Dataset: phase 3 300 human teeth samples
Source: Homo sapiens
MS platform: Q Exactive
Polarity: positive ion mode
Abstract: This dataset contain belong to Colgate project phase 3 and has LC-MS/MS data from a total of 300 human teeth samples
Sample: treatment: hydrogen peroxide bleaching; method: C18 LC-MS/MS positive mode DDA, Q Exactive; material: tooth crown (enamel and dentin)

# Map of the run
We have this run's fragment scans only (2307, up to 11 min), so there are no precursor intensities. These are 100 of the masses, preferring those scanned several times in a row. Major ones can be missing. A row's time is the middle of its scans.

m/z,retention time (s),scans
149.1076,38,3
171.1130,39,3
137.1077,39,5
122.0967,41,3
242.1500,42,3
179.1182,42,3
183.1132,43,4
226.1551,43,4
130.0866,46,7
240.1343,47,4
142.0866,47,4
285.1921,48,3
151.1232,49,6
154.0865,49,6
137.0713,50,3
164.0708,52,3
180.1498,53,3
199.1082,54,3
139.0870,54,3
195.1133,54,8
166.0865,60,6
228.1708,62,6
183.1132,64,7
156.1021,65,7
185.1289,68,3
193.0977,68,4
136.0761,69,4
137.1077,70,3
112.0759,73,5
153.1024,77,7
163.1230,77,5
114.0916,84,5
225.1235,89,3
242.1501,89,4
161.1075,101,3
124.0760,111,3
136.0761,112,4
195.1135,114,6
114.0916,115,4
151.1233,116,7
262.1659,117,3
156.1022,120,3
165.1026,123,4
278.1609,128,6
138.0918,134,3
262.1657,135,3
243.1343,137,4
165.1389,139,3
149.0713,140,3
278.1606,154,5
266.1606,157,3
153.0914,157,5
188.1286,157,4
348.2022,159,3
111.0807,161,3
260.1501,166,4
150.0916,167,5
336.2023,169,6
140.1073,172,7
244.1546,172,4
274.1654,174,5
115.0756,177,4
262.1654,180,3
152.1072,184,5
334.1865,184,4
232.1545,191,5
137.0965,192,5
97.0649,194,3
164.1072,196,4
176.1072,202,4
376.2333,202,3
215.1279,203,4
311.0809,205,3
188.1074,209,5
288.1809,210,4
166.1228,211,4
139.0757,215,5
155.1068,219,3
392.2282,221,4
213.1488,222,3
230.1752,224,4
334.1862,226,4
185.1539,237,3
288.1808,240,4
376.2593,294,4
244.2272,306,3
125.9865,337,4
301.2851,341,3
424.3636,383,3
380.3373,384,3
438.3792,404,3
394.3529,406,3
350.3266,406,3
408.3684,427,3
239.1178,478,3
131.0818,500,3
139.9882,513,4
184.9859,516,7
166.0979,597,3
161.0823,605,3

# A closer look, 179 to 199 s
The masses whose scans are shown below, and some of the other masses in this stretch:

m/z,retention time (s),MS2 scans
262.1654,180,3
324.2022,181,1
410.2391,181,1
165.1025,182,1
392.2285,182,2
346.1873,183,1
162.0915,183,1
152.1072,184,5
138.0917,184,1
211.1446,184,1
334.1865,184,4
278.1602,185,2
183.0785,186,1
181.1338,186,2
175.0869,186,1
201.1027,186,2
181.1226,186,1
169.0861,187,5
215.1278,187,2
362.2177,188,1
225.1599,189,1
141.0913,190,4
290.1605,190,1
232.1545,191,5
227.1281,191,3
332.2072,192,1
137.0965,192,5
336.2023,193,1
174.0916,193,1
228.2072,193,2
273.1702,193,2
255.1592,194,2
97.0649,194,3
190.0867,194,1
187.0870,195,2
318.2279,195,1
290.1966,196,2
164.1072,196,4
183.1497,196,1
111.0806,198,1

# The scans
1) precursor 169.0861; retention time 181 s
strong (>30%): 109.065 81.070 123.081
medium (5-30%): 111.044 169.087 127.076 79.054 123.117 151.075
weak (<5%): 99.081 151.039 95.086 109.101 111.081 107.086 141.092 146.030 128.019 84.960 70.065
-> The ion is C9H13O3+.

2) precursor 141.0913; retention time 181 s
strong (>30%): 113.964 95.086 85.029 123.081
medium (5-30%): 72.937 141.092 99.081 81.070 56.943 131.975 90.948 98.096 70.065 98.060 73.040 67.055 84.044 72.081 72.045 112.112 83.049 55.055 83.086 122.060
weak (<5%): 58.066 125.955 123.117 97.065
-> Precursor loses H2O to 123.081, C2H2O to 99.081, CH2O2 to 95.086, C4H8 to 85.029. Small ions: 123.081 C8H11O+, 99.081 C6H11O+, 95.086 C7H11+, 85.029 C4H5O2+, 81.070 C6H9+.

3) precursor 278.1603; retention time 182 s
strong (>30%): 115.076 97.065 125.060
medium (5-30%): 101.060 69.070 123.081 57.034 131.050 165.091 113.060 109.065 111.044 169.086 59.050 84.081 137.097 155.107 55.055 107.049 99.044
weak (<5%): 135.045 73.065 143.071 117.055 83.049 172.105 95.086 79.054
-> Likely formula C12H20O6 ([M+NH4]+, ion C12H24NO6+).

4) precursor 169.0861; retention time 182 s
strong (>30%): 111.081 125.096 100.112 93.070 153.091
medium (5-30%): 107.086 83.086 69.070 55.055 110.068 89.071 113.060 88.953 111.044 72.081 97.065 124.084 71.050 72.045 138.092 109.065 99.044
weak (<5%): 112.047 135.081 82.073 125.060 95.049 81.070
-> The ion is C9H13O3+.

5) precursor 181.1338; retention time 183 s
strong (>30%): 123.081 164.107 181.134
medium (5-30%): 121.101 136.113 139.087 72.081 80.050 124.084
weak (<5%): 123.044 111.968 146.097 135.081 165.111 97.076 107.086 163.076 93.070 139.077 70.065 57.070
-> The ion is C10H17N2O+.

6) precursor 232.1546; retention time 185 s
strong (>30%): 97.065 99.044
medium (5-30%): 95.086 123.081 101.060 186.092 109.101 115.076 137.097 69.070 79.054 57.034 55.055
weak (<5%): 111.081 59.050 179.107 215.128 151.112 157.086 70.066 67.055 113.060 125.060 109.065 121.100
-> The ion is C11H22NO4+.

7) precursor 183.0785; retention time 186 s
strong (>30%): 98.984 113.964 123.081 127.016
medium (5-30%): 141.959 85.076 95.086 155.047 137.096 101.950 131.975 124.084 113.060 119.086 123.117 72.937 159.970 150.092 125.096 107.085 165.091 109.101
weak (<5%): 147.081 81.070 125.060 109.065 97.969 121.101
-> Precursor loses C2H4 to 155.047, C4H8 to 127.016. Tentatively Triethyl phosphate, CCOP(=O)(OCC)OCC or a related isomer (C6H15O4P, [M+H]+). Much of the strong signal is not assigned to this ion.

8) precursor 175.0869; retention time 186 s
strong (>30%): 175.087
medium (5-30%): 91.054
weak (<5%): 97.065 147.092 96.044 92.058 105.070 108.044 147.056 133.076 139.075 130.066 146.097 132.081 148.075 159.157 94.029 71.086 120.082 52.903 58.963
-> Precursor loses CO to 147.092, C2H4 to 147.056, C2H2O to 133.076, CH3NO to 130.066. Likely formula C10H10N2O ([M+H]+, ion C10H11N2O+).
Candidates for C10H10N2O [M+H]+, with the chance of each:
4-benzyl-1,4-dihydropyrazol-5-one, O=C1NN=CC1Cc1ccccc1 0.11
6-oxo-2,3,4,5-tetrahydro-1H-isoquinoline-1-carbonitrile, N#CC1NCCC2=C1C=CC(=O)C2 0.04
2-(2-phenylethyl)-1,3,4-oxadiazole, c1ccc(CCc2nnco2)cc1 0.04
something else 0.81

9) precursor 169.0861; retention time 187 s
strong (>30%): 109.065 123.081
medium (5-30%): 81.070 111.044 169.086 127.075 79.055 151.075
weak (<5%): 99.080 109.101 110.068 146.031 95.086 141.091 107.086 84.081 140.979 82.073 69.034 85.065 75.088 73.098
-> The ion is C9H13O3+.

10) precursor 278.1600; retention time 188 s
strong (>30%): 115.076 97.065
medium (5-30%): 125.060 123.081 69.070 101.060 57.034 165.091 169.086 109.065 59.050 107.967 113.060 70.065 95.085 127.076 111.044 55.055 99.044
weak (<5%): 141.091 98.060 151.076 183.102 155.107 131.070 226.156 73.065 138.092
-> Likely formula C12H20O6 ([M+NH4]+, ion C12H24NO6+).

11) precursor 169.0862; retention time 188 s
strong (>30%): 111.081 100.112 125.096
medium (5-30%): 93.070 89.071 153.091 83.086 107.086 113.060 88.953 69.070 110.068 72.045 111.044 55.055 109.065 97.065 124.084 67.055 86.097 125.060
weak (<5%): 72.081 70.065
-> The ion is C9H13O3+.

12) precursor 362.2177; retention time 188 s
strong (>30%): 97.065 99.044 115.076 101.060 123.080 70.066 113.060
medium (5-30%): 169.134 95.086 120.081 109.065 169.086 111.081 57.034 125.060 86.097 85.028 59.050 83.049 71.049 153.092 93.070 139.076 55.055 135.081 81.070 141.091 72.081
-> Ion formula probably C17H32NO7+.
Candidates for C17H28O7 [M+NH4]+, with the chance of each:
Monic acid A, CC(=CC(=O)O)CC1OCC(CC2OC2C(C)C(C)O)C(O)C1O 0.18
something else 0.82

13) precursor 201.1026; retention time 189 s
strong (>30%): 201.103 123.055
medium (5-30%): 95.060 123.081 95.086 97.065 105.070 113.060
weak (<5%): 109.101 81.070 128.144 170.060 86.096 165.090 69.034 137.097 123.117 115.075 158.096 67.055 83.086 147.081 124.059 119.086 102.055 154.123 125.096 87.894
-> Precursor loses C6H6 to 123.055. Ion formula probably C12H13N2O+.

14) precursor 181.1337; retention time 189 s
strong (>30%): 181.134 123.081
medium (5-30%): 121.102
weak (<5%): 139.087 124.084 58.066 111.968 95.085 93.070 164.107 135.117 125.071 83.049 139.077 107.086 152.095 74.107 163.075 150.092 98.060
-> The ion is C10H17N2O+.

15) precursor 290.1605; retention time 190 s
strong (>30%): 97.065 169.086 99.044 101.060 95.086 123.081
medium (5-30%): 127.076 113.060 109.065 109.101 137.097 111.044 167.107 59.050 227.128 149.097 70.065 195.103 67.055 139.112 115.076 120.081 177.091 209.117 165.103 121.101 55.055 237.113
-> Likely formula C13H20O6 ([M+NH4]+, ion C13H24NO6+).

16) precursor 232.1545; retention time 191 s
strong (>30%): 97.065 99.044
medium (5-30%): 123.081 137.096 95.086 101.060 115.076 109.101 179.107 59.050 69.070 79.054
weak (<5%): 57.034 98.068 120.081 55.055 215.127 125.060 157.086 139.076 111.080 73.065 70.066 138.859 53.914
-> The ion is C11H22NO4+.

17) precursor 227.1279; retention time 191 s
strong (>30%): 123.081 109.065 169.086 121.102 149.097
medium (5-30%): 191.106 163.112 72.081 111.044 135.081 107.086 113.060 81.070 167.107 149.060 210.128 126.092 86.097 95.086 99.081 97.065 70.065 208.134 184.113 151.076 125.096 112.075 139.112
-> Precursor loses 2 H2O to 191.106, C2H4O2 to 167.107, CH2O2 + H2O to 163.112, C6H10O4 to 81.070. Small ions: 163.112 C11H15O+, 149.097 C10H13O+, 123.081 C8H11O+, 121.102 C9H13+, 109.065 C7H9O+.

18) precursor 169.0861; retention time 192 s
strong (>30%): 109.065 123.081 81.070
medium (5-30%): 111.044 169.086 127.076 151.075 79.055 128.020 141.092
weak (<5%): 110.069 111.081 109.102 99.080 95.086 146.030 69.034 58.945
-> The ion is C9H13O3+.

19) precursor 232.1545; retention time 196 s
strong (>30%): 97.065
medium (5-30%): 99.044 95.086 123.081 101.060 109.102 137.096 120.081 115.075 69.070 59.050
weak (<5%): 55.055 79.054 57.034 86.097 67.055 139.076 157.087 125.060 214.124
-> Likely formula C11H18O4 ([M+NH4]+, ion C11H22NO4+).

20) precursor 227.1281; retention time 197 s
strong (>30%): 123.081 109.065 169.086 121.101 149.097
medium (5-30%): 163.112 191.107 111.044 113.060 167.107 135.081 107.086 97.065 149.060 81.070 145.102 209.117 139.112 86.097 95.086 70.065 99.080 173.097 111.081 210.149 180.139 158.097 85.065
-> The ion is C12H19O4+.

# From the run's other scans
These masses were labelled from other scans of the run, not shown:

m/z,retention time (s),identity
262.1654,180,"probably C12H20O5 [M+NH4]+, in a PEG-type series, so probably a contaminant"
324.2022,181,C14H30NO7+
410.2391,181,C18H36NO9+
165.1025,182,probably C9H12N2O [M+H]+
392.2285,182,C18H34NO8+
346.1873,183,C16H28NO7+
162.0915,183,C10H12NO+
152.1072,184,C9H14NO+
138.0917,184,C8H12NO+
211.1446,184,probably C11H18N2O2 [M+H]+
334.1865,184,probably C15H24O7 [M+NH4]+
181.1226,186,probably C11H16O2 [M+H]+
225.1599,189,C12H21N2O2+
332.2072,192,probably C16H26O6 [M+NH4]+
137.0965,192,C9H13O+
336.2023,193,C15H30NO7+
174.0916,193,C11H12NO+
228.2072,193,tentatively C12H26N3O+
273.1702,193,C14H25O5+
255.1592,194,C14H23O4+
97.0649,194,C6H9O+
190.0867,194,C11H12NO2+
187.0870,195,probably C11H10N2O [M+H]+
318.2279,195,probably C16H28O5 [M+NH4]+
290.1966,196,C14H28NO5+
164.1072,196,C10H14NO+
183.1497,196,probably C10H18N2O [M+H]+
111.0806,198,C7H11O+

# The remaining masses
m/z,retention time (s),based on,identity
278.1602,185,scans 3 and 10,probably C12H20O6 [M+NH4]+
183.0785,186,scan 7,"tentatively Triethyl phosphate or an isomer, C6H15O4P [M+H]+ (the spectrum may be mixed), usually a lab contaminant"
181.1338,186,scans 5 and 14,C10H17N2O+
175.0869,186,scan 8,probably C10H10N2O [M+H]+
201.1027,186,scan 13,tentatively C12H13N2O+
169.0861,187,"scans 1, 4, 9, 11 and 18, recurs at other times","C9H13O3+ (perhaps background, or a peak's tail)"
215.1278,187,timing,probably [M+H]+ of the molecule that gives 232.1545 (C11H18O4)
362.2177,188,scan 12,tentatively C17H32NO7+
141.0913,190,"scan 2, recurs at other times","unknown (perhaps background, or a peak's tail)"
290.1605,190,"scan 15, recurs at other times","probably C13H20O6 [M+NH4]+ (perhaps background, or a peak's tail)"
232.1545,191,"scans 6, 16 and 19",probably C11H18O4 [M+NH4]+
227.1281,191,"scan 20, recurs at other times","C12H19O4+ (perhaps background, or a peak's tail)"

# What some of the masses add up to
- At 191 s, 2 masses probably come from one molecule, C11H18O4: 232.1545 [M+NH4]+ and 215.1278 [M+H]+.